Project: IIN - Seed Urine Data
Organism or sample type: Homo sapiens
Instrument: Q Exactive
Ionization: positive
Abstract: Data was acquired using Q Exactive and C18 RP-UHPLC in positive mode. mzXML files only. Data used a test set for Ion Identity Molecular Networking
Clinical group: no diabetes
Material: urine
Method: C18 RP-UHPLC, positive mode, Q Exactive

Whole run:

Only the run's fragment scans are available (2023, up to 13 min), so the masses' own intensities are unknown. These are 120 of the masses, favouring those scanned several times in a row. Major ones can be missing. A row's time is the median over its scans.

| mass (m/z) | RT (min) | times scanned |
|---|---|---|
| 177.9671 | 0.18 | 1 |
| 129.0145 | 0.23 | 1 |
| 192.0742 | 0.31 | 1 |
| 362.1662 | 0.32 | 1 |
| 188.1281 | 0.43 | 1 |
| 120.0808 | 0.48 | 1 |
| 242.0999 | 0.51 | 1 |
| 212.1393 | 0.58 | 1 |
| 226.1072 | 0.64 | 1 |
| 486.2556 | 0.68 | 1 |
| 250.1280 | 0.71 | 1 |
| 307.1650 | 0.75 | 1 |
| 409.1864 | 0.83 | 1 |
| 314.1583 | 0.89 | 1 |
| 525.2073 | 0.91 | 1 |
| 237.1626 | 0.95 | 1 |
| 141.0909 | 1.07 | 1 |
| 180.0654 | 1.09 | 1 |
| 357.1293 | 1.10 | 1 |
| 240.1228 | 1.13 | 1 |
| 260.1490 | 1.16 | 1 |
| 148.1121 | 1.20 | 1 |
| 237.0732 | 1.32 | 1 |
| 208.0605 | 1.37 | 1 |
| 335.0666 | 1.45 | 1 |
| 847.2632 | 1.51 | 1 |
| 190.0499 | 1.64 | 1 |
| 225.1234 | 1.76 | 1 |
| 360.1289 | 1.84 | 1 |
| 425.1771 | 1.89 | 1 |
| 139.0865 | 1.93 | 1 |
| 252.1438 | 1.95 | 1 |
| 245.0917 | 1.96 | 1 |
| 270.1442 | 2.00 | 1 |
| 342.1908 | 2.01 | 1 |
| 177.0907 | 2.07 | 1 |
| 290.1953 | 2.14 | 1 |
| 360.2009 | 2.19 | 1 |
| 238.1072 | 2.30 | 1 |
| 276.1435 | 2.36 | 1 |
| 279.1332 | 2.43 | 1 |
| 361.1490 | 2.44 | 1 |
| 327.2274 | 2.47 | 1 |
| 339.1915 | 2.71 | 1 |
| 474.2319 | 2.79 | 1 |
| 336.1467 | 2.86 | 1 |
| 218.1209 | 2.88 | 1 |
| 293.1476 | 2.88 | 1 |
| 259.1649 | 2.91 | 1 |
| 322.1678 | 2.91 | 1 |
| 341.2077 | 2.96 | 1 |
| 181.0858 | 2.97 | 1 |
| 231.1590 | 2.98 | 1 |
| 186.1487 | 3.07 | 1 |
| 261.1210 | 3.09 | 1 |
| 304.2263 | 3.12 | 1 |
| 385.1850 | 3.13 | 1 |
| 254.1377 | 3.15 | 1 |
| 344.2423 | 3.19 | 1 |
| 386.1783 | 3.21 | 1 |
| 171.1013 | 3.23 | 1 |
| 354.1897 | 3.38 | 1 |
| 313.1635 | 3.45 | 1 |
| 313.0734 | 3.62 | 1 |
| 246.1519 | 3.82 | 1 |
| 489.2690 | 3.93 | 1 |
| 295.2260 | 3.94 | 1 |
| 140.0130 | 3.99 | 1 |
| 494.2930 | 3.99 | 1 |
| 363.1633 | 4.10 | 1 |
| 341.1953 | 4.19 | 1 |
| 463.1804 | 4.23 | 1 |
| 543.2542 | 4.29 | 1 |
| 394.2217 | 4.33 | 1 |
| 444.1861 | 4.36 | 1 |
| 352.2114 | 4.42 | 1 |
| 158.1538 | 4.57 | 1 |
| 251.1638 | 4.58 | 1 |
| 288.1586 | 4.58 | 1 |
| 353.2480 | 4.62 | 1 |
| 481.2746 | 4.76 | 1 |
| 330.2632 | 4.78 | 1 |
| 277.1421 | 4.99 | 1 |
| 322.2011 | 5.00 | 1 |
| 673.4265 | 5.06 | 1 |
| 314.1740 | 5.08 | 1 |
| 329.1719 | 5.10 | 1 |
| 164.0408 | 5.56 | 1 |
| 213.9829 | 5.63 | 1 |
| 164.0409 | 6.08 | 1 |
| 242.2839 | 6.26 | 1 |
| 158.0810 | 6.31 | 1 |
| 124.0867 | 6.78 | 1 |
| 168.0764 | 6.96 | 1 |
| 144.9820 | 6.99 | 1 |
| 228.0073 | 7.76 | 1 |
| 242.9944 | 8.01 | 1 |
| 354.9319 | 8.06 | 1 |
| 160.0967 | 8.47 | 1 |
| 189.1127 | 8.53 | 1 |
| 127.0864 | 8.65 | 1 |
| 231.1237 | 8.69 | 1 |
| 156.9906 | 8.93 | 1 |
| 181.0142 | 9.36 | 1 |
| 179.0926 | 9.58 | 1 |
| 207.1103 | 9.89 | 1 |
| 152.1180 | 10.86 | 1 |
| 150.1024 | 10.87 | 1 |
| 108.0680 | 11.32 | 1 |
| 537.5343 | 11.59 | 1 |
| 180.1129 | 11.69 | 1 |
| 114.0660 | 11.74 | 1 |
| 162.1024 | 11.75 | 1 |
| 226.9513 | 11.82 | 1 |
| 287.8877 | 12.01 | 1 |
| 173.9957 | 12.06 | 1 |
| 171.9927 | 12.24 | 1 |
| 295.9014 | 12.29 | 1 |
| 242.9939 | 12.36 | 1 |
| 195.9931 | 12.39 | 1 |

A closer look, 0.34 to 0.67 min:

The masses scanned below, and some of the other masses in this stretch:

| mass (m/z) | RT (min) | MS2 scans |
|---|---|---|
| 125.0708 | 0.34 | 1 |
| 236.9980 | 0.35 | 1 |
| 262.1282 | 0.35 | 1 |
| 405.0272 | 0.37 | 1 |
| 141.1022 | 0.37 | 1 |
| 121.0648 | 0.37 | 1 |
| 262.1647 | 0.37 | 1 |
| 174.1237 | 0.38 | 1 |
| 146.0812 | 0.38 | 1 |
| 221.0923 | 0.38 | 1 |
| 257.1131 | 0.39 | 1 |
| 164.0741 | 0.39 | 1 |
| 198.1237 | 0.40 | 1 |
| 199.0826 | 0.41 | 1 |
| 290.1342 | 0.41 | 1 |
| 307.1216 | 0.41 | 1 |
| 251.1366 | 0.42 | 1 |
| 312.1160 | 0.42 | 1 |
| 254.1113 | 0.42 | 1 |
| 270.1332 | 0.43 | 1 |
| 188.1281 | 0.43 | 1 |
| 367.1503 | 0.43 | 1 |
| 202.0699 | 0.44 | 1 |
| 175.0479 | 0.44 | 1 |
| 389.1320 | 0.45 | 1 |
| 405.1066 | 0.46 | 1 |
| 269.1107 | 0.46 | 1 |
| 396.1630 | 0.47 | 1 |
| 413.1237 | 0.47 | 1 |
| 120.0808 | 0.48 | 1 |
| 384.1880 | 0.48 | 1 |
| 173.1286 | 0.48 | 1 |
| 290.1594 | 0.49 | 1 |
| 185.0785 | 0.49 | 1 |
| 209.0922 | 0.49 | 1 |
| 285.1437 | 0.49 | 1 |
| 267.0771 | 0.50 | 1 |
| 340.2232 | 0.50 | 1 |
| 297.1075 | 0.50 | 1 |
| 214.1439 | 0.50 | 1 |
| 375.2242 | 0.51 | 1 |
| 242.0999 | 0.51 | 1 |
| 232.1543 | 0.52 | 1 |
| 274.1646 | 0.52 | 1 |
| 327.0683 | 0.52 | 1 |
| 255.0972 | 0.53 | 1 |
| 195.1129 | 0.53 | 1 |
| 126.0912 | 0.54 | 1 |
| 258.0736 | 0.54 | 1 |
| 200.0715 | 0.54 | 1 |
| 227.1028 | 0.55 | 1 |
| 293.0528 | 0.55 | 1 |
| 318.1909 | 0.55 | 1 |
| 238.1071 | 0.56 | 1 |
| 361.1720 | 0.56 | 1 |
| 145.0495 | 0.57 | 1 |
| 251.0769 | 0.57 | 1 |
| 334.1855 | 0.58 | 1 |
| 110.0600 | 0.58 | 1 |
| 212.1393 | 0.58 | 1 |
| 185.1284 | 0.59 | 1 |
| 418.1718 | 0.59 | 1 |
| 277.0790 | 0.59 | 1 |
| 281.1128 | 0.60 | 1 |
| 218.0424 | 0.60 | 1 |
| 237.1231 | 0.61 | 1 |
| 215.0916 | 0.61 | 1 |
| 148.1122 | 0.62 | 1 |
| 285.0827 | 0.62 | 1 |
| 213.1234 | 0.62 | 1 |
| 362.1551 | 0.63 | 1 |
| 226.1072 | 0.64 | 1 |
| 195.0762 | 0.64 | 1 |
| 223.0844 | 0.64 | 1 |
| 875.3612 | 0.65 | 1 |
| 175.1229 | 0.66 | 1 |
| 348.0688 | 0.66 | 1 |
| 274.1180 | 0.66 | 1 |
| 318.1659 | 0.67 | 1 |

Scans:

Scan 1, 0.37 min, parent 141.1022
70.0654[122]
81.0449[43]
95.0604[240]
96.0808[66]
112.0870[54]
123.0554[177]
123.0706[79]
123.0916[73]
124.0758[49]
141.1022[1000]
The ion is C7H13N2O+.
Fragment ions:
m/z 70.0654 C4H8N+
m/z 81.0449 C4H5N2+
m/z 95.0604 C5H7N2+
m/z 96.0808 C6H10N+
m/z 123.0916 C7H11N2+
m/z 124.0758 C7H10NO+
m/z 141.1022 precursor

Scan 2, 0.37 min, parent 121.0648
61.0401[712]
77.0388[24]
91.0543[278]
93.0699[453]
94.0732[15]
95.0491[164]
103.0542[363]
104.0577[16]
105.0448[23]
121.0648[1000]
The ion is C8H9O+.
Fragment ions:
m/z 91.0543 C7H7+
m/z 93.0699 C7H9+
m/z 95.0491 C6H7O+
m/z 103.0542 C8H7+
m/z 121.0648 precursor

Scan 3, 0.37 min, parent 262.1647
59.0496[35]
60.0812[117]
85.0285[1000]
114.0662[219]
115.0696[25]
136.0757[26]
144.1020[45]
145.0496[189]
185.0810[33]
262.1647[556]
CAR 5:0;O, C12H23NO5, [M+H]+; acylcarnitine by its class-specific fragments.
Fragment ions:
m/z 60.0812 C3H10N+
m/z 85.0285 C4H5O2+
m/z 144.1020 C7H14NO2+
m/z 145.0496 C6H9O4+
m/z 262.1647 precursor

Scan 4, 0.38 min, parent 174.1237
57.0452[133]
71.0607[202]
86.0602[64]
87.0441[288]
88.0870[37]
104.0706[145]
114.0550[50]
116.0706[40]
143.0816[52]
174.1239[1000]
Ion C7H16N3O2+, likely [M+H]+ of C7H15N3O2; structure open. Class: Carboxylic acids and derivatives.
Ranked candidates for C7H15N3O2 [M+H]+:
CN=C(NC)NCCCC(=O)O (in silico) 0.21
none of these 0.79
Fragment ions:
m/z 57.0452 C2H5N2+
m/z 71.0607 C3H7N2+
m/z 86.0602 C4H8NO+
m/z 87.0441 C4H7O2+
m/z 88.0870 C3H10N3+
m/z 104.0706 C4H10NO2+
m/z 114.0550 C5H8NO2+
m/z 116.0706 C5H10NO2+
m/z 143.0816 C6H11N2O2+
m/z 174.1239 precursor

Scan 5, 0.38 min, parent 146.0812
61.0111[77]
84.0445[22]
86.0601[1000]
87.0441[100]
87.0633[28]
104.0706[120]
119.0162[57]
[M+H]+, C6H11NO3, CC(=O)NCCCC(=O)O, 4-acetamidobutanoate [level 2] No standard was run, so an isomer is possible. Compound class: Organic acids and derivatives / Carboxylic acids and derivatives.
Fragment ions:
m/z 86.0601 C4H8NO+ (*CCNC(C)=O)
m/z 87.0441 C4H7O2+ (*CCCC(=O)O)
m/z 104.0706 C4H10NO2+

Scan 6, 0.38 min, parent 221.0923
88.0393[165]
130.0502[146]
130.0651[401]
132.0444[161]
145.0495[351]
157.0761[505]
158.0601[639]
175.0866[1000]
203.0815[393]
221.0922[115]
Ion C11H13N2O3+, likely [M+H]+ of C11H12N2O3; structure open.
Ranked candidates for C11H12N2O3 [M+H]+:
Oxindolylalanine, NC(CC1C(=O)Nc2ccccc21)C(=O)O 0.33
O=C(O)C1CC2(O)c3ccccc3NC2N1 0.12
O=CC1CC2(O)c3ccccc3NC2(O)N1 0.05
none of these 0.50
Fragment ions:
m/z 88.0393 C3H6NO2+
m/z 130.0502 C5H8NO3+
m/z 130.0651 C9H8N+
m/z 132.0444 C8H6NO+
m/z 157.0761 C10H9N2+
m/z 158.0601 C10H8NO+
m/z 175.0866 C10H11N2O+
m/z 203.0815 C11H11N2O2+
m/z 221.0922 precursor

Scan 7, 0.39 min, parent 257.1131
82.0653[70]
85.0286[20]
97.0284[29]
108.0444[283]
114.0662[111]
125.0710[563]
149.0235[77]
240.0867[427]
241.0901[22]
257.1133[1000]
Ion C11H17N2O5+, likely [M+H]+ of C11H16N2O5; structure open.
Ranked candidates for C11H16N2O5 [M+H]+:
1-(beta-Ribofuranosyl)-1,4-dihydronicotinamide, NC(=O)C1=CN(C2OC(CO)C(O)C2O)C=CC1 0.45
none of these 0.55
Fragment ions:
m/z 82.0653 C5H8N+
m/z 97.0284 C5H5O2+
m/z 108.0444 C6H6NO+
m/z 125.0710 C6H9N2O+
m/z 149.0235 C8H5O3+
m/z 240.0867 C11H14NO5+
m/z 257.1133 precursor

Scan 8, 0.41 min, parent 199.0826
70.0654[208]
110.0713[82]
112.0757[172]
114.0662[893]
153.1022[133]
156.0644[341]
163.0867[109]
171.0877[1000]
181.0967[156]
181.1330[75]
Ion C7H11N4O3+, likely [M+H]+ of C7H10N4O3; structure open.
Fragment ions:
m/z 70.0654 C4H8N+
m/z 110.0713 C5H8N3+
m/z 112.0757 C6H10NO+
m/z 114.0662 C4H8N3O+
m/z 156.0644 C5H8N4O2+•
m/z 171.0877 C6H11N4O2+

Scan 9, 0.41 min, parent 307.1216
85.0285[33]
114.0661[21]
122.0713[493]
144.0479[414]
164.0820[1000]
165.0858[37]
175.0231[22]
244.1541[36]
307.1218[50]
Ion C14H19N4O2S+, likely [M]+ of C14H19N4O2S; structure open. Class: Diazines.
Ranked candidates for C14H19N4O2S [M]+:
CC(=O)Nc1nc(C)ncc1C[n+]1csc(CCO)c1C (in silico) 0.20
CC(=O)OCCc1sc[n+](Cc2cnc(C)nc2N)c1C 0.09
CC(=O)Nc1ccc(C[n+]2csc(CCO)c2C)c(N)n1 0.03
none of these 0.68
Fragment ions:
m/z 122.0713 C6H8N3+
m/z 144.0479 C6H10NOS+
m/z 164.0820 C8H10N3O+
m/z 307.1218 precursor

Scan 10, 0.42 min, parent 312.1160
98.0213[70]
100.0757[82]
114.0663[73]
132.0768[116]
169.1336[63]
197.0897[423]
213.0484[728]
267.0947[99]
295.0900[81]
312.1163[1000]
Ion C11H19N3NaO6+, likely [M+Na]+ of C11H19N3O6; structure open.
Fragment ions:
m/z 98.0213 C2H5NNaO2+
m/z 100.0757 C5H10NO+
m/z 114.0663 C4H8N3O+
m/z 132.0768 C4H10N3O2+
m/z 169.1336 C9H17N2O+
m/z 197.0897 C7H14N2NaO3+
m/z 213.0484 C6H10N2NaO5+
m/z 267.0947 C10H16N2NaO5+
m/z 295.0900 C11H16N2NaO6+
m/z 312.1163 precursor

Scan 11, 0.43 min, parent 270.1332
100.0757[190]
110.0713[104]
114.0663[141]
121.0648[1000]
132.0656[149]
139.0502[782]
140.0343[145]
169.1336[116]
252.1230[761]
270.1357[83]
Best ion formula, uncertain: C13H20NO5+.
Fragment ions:
m/z 100.0757 C5H10NO+
m/z 121.0648 C8H9O+
m/z 132.0656 C5H10NO3+
m/z 140.0343 C6H6NO3+
m/z 252.1230 C13H18NO4+
m/z 270.1357 precursor

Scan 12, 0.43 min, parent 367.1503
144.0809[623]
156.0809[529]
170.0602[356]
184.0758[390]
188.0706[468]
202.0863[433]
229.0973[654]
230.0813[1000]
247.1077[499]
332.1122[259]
Formula C17H22N2O7, ion [M+H]+. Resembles 1-beta-D-Glucopyranosyl-L-tryptophan (NC(Cc1cn(C2OC(CO)C(O)C(O)C2O)c2ccccc12)C(=O)O) but not peak for peak; possibly an isomer. Compound class: Nucleosides, nucleotides, and analogues > Nucleoside and nucleotide analogues.
Fragment ions:
m/z 144.0809 C10H10N+
m/z 156.0809 C11H10N+
m/z 170.0602 C11H8NO+
m/z 184.0758 C12H10NO+
m/z 188.0706 C11H10NO2+
m/z 202.0863 C12H12NO2+
m/z 229.0973 C13H13N2O2+
m/z 230.0813 C13H12NO3+
m/z 332.1122 C17H18NO6+

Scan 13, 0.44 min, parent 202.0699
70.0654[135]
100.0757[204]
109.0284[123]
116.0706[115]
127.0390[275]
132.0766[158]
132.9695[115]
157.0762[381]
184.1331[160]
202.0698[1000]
Best ion formula, uncertain: C8H12NO5+. This spectrum alone may not be enough to confirm it.

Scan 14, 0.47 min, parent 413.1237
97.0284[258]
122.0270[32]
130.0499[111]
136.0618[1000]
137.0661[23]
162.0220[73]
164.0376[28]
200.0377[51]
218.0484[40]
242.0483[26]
Ion C15H21N6O6S+, likely [M+H]+ of C15H20N6O6S; structure open. Class: 5'-deoxyribonucleosides.
Ranked candidates for C15H20N6O6S [M+H]+:
CC(=O)NC(CSCC1OC(n2cnc3c(N)ncnc32)C(O)C1O)C(=O)O (in silico) 0.22
none of these 0.78
Fragment ions:
m/z 97.0284 C5H5O2+
m/z 130.0499 C5H8NO3+
m/z 136.0618 C5H6N5+
m/z 162.0220 C5H8NO3S+
m/z 200.0377 C8H10NO3S+

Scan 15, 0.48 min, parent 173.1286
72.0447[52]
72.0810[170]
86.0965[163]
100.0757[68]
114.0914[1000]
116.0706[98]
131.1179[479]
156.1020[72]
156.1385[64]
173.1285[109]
Ion C8H17N2O2+, likely [M+H]+ of C8H16N2O2; structure open. Class: Carboxylic acids and derivatives.
Fragment ions:
m/z 72.0447 C3H6NO+
m/z 72.0810 C4H10N+
m/z 86.0965 C5H12N+
m/z 100.0757 C5H10NO+
m/z 114.0914 C6H12NO+
m/z 116.0706 C5H10NO2+
m/z 131.1179 C6H15N2O+
m/z 156.1020 C8H14NO2+
m/z 173.1285 precursor

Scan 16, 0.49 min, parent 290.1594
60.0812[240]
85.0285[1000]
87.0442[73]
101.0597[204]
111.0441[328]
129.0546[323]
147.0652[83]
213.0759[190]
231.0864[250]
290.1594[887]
C13H23NO6, seen as [M+H]+: CAR 6:1;O2. The places of the oxygens and of any double bond are not determined. (acylcarnitine).
Fragment ions:
m/z 60.0812 C3H10N+
m/z 85.0285 C4H5O2+
m/z 101.0597 C5H9O2+
m/z 111.0441 C6H7O2+
m/z 129.0546 C6H9O3+
m/z 213.0759 C10H13O5+
m/z 231.0864 C10H15O6+
m/z 290.1594 precursor

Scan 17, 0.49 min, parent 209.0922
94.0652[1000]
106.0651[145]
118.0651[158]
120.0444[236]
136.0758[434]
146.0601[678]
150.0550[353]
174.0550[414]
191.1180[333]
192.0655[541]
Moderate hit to Kynurenine, Nc1ccccc1C(=O)CC(N)C(=O)O; C10H12N2O3 as [M+H]+. The formula is firmer than the structure. (Organic oxygen compounds > Organooxygen compounds).
Fragment ions:
m/z 94.0652 C6H8N+
m/z 118.0651 C8H8N+
m/z 120.0444 C7H6NO+
m/z 136.0758 C8H10NO+
m/z 146.0601 C9H8NO+
m/z 150.0550 C8H8NO2+
m/z 174.0550 C10H8NO2+
m/z 192.0655 C10H10NO3+

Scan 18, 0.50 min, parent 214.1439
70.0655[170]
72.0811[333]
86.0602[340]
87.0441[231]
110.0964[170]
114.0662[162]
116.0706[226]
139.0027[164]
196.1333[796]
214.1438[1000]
The ion is C11H20NO3+.
Fragment ions:
m/z 70.0655 C4H8N+
m/z 72.0811 C4H10N+
m/z 86.0602 C4H8NO+
m/z 87.0441 C4H7O2+
m/z 110.0964 C7H12N+
m/z 116.0706 C5H10NO2+
m/z 196.1333 C11H18NO2+
m/z 214.1438 precursor

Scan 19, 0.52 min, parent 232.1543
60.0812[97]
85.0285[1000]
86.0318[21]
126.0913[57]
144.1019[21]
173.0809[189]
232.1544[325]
C11H21NO4, seen as [M+H]+: CAR 4:0. (acylcarnitine).
Fragment ions:
m/z 60.0812 C3H10N+
m/z 85.0285 C4H5O2+
m/z 144.1019 C7H14NO2+
m/z 173.0809 C8H13O4+
m/z 232.1544 precursor

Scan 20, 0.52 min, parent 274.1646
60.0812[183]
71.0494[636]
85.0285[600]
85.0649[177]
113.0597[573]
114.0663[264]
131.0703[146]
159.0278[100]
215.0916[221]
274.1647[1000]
Level 3: CAR 6:1;O | C13H23NO5 | [M+H]+. The places of the oxygens and of any double bond are not determined.
Fragment ions:
m/z 60.0812 C3H10N+
m/z 71.0494 C4H7O+
m/z 85.0285 C4H5O2+
m/z 85.0649 C5H9O+
m/z 113.0597 C6H9O2+
m/z 131.0703 C6H11O3+
m/z 159.0278 C6H7O5+
m/z 215.0916 C10H15O5+
m/z 274.1647 precursor

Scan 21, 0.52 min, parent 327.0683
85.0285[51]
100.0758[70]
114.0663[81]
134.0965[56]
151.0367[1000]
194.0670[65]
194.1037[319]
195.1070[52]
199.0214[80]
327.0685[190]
Ion C12H16NaO9+, likely [M+Na]+ of C12H16O9; structure open. Class: Organooxygen compounds.
Ranked candidates for C12H16O9 [M+Na]+:
CC1=C(OC2OC(C(=O)O)C(O)C(O)C2O)C(=O)C(C)O1 (in silico) 0.11
none of these 0.89
Fragment ions:
m/z 85.0285 C4H5O2+
m/z 151.0367 C6H8NaO3+
m/z 199.0214 C6H8NaO6+
m/z 327.0685 precursor

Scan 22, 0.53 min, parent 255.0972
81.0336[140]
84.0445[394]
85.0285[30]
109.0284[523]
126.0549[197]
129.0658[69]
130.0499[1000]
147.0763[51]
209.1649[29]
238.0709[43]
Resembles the [M+H]+ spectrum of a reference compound (CC=CC=CC(=O)NC(CCC(N)=O)C(=O)O, m/z 241.1183); the precursor differs by +O -H2. Ion C11H15N2O5+, neutral C11H14N2O5. Most simply CH2 oxidized to a carbonyl, position undetermined. Treat the relationship as a lead only.
Fragment ions:
m/z 81.0336 C5H5O+
m/z 84.0445 C4H6NO+
m/z 85.0285 C4H5O2+
m/z 109.0284 C6H5O2+
m/z 126.0549 C6H8NO2+
m/z 129.0658 C5H9N2O2+
m/z 130.0499 C5H8NO3+
m/z 147.0763 C5H11N2O3+
m/z 238.0709 C11H12NO5+

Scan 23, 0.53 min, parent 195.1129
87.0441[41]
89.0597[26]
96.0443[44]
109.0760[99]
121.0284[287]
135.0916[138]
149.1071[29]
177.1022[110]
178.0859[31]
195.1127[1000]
Ion C10H15N2O2+, likely [M+H]+ of C10H14N2O2; structure open.
Fragment ions:
m/z 87.0441 C4H7O2+
m/z 96.0443 C5H6NO+
m/z 109.0760 C6H9N2+
m/z 121.0284 C7H5O2+
m/z 135.0916 C8H11N2+
m/z 149.1071 C9H13N2+
m/z 177.1022 C10H13N2O+
m/z 178.0859 C10H12NO2+
m/z 195.1127 precursor

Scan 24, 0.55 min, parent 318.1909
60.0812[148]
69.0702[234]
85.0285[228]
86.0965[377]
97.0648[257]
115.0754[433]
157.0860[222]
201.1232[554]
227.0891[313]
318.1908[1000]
Level 3: CAR 8:1;O2 | C15H27NO6 | [M+H]+.
Fragment ions:
m/z 60.0812 C3H10N+
m/z 69.0702 C5H9+
m/z 85.0285 C4H5O2+
m/z 86.0965 C5H12N+
m/z 97.0648 C6H9O+
m/z 115.0754 C6H11O2+
m/z 157.0860 C8H13O3+
m/z 318.1908 precursor

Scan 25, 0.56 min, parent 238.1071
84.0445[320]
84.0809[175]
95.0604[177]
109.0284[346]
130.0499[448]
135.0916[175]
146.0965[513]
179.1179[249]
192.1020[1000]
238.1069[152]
Ion C12H16NO4+, likely [M+H]+ of C12H15NO4; structure open. Class: Carboxylic acids and derivatives.
Fragment ions:
m/z 84.0445 C4H6NO+
m/z 84.0809 C5H10N+
m/z 109.0284 C6H5O2+
m/z 130.0499 C5H8NO3+
m/z 146.0965 C10H12N+
m/z 192.1020 C11H14NO2+
m/z 238.1069 precursor

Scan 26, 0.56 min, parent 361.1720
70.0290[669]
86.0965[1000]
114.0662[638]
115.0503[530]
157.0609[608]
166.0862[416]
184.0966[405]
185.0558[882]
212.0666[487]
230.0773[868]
Ion C14H25N4O7+, likely [M+H]+ of C14H24N4O7; structure open.
Fragment ions:
m/z 70.0290 C3H4NO+
m/z 86.0965 C5H12N+
m/z 114.0662 C4H8N3O+
m/z 115.0503 C4H7N2O2+
m/z 157.0609 C6H9N2O3+
m/z 166.0862 C9H12NO2+
m/z 184.0966 C9H14NO3+
m/z 185.0558 C7H9N2O4+
m/z 212.0666 C8H10N3O4+
m/z 230.0773 C8H12N3O5+

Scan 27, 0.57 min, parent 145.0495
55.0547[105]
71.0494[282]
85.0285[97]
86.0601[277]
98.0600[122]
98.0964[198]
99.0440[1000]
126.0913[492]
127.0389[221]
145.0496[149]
The ion is C6H9O4+.
Fragment ions:
m/z 55.0547 C4H7+
m/z 71.0494 C4H7O+
m/z 85.0285 C4H5O2+
m/z 99.0440 C5H7O2+
m/z 127.0389 C6H7O3+
m/z 145.0496 precursor

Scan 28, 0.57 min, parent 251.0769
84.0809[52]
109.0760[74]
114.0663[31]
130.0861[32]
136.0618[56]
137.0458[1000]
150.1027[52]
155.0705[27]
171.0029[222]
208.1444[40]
The ion is C10H11N4O4+.
Fragment ions:
m/z 109.0760 C6H9N2+
m/z 137.0458 C5H5N4O+

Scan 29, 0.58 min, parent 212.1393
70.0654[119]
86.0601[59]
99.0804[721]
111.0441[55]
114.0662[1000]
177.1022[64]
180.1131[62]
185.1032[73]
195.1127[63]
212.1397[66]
Elutes with scan 23, and the two masses fit one molecule, C10H14N2O2, as [M+H]+ there and [M+NH4]+ here. The ion is then C10H18N3O2+.
Fragment ions:
m/z 70.0654 C4H8N+
m/z 86.0601 C4H8NO+
m/z 99.0804 C6H11O+
m/z 111.0441 C6H7O2+
m/z 114.0662 C4H8N3O+
m/z 177.1022 C10H13N2O+
m/z 180.1131 C9H14N3O+
m/z 195.1127 C10H15N2O2+
m/z 212.1397 precursor

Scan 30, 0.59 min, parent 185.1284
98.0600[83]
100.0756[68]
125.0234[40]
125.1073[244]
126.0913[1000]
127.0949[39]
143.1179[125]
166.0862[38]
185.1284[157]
The ion is C9H17N2O2+.
Fragment ions:
m/z 98.0600 C5H8NO+
m/z 100.0756 C5H10NO+
m/z 125.1073 C7H13N2+
m/z 126.0913 C7H12NO+
m/z 143.1179 C7H15N2O+
m/z 185.1284 precursor

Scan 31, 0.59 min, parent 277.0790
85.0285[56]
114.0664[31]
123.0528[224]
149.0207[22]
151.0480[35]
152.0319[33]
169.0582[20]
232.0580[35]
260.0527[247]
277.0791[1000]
Appears at about the same time as scan 22, and together they fit one molecule, C11H14N2O5, as [M+H]+ there and [M+Na]+ here. So this ion is probably C11H14N2NaO5+.
Ranked candidates for C11H14N2O5 [M+Na]+:
Cc1occc1C(=O)NC(CCC(N)=O)C(=O)O 0.13
5-amino-2-[[2-(furan-2-yl)acetyl]amino]-5-oxopentanoic acid, NC(=O)CCC(NC(=O)Cc1ccco1)C(=O)O (in silico) 0.12
none of these 0.75
Fragment ions:
m/z 85.0285 C4H5O2+
m/z 123.0528 C4H8N2NaO+
m/z 149.0207 C6H6NaO3+
m/z 151.0480 C5H8N2NaO2+
m/z 152.0319 C5H7NNaO3+
m/z 169.0582 C5H10N2NaO3+
m/z 232.0580 C10H11NNaO4+
m/z 260.0527 C11H11NNaO5+
m/z 277.0791 precursor

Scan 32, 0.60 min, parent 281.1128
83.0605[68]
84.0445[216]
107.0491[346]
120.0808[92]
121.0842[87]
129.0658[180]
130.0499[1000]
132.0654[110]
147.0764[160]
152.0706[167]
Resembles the [M+H]+ spectrum of FA 9:4 amide of glutamine (m/z 279.1339); the precursor differs by +O -CH2. So [M+H]+ of C13H16N2O5.
Fragment ions:
m/z 83.0605 C4H7N2+
m/z 84.0445 C4H6NO+
m/z 107.0491 C7H7O+
m/z 120.0808 C8H10N+
m/z 129.0658 C5H9N2O2+
m/z 130.0499 C5H8NO3+
m/z 147.0764 C5H11N2O3+
m/z 152.0706 C8H10NO2+

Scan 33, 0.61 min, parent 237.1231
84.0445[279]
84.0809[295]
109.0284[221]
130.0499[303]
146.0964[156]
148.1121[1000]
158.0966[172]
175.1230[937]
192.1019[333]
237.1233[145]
The ion is C12H17N2O3+.
Ranked candidates for C12H18N2O4 [M+H-H2O]+:
pyrraline, NC(CCCCn1c(C=O)ccc1CO)C(=O)O 0.25
none of these 0.75
Fragment ions:
m/z 84.0445 C4H6NO+
m/z 84.0809 C5H10N+
m/z 109.0284 C6H5O2+
m/z 130.0499 C5H8NO3+
m/z 146.0964 C10H12N+
m/z 148.1121 C10H14N+
m/z 158.0966 C11H12N+
m/z 175.1230 C11H15N2+
m/z 192.1019 C11H14NO2+
m/z 237.1233 precursor

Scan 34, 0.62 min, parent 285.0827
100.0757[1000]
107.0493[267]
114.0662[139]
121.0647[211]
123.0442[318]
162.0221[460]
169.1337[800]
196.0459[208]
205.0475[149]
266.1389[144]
By mass alone: 123.0442 C7H7O2+, 121.0647 C8H9O+, 114.0662 C4H8N3O+, 107.0493 C7H7O+, 100.0757 C5H10NO+.

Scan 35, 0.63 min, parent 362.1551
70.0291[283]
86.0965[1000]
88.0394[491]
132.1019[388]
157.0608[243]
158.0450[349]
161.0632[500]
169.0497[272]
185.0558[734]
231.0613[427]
Comes out with scan 24, and the two masses fit one molecule, C15H27NO6, as [M+H]+ there and [M+2Na-H]+ here. From this scan alone: Ion C14H24N3O8+, likely [M+H]+ of C14H23N3O8; structure open. Class: Polypeptides.
Ranked candidates for C14H23N3O8 [M+H]+:
Asp-Asp-Ile, CCC(C)C(NC(=O)C(CC(=O)O)NC(=O)C(N)CC(=O)O)C(=O)O 0.13
Asp-Asp-Leu, CC(C)CC(NC(=O)C(CC(=O)O)NC(=O)C(N)CC(=O)O)C(=O)O 0.11
none of these 0.76
Fragment ions:
m/z 70.0291 C3H4NO+
m/z 86.0965 C5H12N+
m/z 88.0394 C3H6NO2+
m/z 132.1019 C6H14NO2+
m/z 157.0608 C6H9N2O3+
m/z 158.0450 C6H8NO4+
m/z 169.0497 C8H9O4+
m/z 185.0558 C7H9N2O4+
m/z 231.0613 C8H11N2O6+

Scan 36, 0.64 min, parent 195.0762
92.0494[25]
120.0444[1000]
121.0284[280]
[M+H]+ of C9H10N2O3, probably 4-Aminohippuric acid, Nc1ccc(C(=O)NCC(=O)O)cc1. Class: Benzene and substituted derivatives.
Ranked candidates for C9H10N2O3 [M+H]+:
4-Aminohippuric acid, Nc1ccc(C(=O)NCC(=O)O)cc1 0.80
none of these 0.20
Fragment ions:
m/z 120.0444 C7H6NO+ (*C(=O)c1ccc(N)cc1)
m/z 121.0284 C7H5O2+

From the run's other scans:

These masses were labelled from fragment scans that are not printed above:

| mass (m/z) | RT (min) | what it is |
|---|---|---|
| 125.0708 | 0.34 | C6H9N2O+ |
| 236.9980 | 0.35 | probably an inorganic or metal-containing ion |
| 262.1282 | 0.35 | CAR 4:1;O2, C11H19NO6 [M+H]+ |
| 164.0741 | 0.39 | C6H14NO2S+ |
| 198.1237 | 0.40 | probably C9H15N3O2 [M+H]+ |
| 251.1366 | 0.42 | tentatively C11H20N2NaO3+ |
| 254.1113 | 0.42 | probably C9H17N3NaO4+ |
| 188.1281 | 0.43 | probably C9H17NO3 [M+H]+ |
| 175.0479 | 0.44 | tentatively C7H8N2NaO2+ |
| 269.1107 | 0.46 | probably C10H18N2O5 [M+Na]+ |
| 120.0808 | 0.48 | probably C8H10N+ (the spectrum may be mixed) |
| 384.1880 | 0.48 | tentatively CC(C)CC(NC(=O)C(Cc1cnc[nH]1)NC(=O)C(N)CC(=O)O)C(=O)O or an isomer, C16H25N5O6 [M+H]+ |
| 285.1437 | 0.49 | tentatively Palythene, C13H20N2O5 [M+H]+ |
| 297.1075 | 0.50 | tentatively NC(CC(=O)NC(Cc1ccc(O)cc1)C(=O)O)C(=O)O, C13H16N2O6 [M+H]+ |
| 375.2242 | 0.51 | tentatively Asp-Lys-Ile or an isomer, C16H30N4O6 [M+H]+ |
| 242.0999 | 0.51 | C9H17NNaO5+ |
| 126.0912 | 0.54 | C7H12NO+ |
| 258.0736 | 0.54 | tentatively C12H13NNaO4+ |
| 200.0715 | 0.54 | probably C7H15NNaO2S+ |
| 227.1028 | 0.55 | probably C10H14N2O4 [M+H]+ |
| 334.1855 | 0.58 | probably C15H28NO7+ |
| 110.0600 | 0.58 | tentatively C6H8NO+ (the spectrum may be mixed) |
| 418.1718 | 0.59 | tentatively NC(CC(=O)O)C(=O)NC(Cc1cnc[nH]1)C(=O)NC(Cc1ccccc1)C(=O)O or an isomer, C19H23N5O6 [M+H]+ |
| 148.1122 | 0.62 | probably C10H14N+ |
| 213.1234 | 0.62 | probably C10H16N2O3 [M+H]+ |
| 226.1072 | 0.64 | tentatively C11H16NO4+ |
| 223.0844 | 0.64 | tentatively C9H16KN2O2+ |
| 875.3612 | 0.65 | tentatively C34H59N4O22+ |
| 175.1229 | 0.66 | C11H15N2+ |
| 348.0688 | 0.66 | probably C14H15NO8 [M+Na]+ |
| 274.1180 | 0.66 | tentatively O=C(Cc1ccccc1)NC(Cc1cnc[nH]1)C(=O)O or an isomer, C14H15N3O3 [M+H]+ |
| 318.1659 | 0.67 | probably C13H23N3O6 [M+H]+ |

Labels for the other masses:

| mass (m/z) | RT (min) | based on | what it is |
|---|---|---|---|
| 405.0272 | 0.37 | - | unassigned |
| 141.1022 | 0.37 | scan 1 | C7H13N2O+ |
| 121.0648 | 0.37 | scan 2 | C8H9O+ |
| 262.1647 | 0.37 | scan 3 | CAR 5:0;O, C12H23NO5 [M+H]+ |
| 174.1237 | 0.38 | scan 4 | probably C7H15N3O2 [M+H]+ |
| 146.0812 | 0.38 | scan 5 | putatively 4-acetamidobutanoate, C6H11NO3 [M+H]+ |
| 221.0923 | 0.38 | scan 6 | probably C11H12N2O3 [M+H]+ |
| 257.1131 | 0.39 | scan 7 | probably C11H16N2O5 [M+H]+ |
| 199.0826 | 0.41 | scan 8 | probably C7H10N4O3 [M+H]+ |
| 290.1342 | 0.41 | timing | probably [M+H]+ of the molecule that gives 312.1160 (C11H19N3O6) |
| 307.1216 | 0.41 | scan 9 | probably C14H19N4O2S [M]+ |
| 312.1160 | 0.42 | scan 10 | probably C11H19N3O6 [M+Na]+ |
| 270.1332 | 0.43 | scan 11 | tentatively C13H20NO5+ |
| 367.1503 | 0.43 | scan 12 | tentatively 1-beta-D-Glucopyranosyl-L-tryptophan or an isomer, C17H22N2O7 [M+H]+ |
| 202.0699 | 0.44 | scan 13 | tentatively C8H12NO5+ |
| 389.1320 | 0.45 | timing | probably [M+Na]+ of the molecule that gives 367.1503 (tentatively 1-beta-D-Glucopyranosyl-L-tryptophan or an isomer) |
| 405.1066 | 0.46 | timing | probably [M+K]+ of the molecule that gives 367.1503 (tentatively 1-beta-D-Glucopyranosyl-L-tryptophan or an isomer) |
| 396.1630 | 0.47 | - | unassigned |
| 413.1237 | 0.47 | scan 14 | probably C15H20N6O6S [M+H]+ |
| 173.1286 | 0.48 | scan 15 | probably C8H16N2O2 [M+H]+ |
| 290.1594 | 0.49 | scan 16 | putatively CAR 6:1;O2, C13H23NO6 [M+H]+ |
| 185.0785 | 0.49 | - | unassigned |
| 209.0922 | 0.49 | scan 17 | tentatively Kynurenine or an isomer, C10H12N2O3 [M+H]+ |
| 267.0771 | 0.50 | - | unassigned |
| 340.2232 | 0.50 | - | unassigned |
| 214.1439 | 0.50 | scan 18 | C11H20NO3+ |
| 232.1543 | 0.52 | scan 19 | putatively CAR 4:0, C11H21NO4 [M+H]+ |
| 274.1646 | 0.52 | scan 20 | CAR 6:1;O, C13H23NO5 [M+H]+ |
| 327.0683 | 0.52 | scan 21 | probably C12H16O9 [M+Na]+ |
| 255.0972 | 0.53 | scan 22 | probably C11H14N2O5 [M+H]+ |
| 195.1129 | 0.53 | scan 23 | probably C10H14N2O2 [M+H]+ |
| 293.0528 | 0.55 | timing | probably [M+K]+ of the molecule that gives 255.0972 (C11H14N2O5) |
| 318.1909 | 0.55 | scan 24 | CAR 8:1;O2, C15H27NO6 [M+H]+ |
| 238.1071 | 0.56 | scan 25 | probably C12H15NO4 [M+H]+ |
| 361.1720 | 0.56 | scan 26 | probably C14H24N4O7 [M+H]+ |
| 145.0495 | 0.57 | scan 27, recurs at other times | C6H9O4+ (perhaps background, or a peak's tail) |
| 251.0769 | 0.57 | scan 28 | C10H11N4O4+ |
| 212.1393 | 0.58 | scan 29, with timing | probably [M+NH4]+ of the molecule that gives 195.1129 (C10H14N2O2) |
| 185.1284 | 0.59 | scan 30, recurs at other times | C9H17N2O2+ (perhaps background, or a peak's tail) |
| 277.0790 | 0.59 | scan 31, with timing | probably [M+Na]+ of the molecule that gives 255.0972 (C11H14N2O5) |
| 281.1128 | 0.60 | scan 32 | probably C13H16N2O5 [M+H]+ |
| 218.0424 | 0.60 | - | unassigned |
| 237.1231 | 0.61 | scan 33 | C12H17N2O3+ |
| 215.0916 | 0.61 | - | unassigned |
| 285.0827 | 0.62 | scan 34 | unassigned |
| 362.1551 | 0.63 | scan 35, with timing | probably C14H23N3O8 [M+H]+, though it may just be [M+2Na-H]+ of the molecule that gives 318.1909 (CAR 8:1;O2) |
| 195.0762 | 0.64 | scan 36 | likely 4-Aminohippuric acid, C9H10N2O3 [M+H]+ |

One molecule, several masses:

- At 0.42 min, 2 masses probably come from one molecule, C11H19N3O6: 312.1160 [M+Na]+ and 290.1342 [M+H]+.
- At 0.43 min, 3 masses probably come from one molecule, tentatively 1-beta-D-Glucopyranosyl-L-tryptophan or an isomer (C17H22N2O7): 367.1503 [M+H]+, 389.1320 [M+Na]+ and 405.1066 [M+K]+.
- At 0.53 min, 3 masses probably come from one molecule, C11H14N2O5: 255.0972 [M+H]+, 277.0790 [M+Na]+ and 293.0528 [M+K]+.
- At 0.53 min, 2 masses probably come from one molecule, C10H14N2O2: 195.1129 [M+H]+ and 212.1393 [M+NH4]+.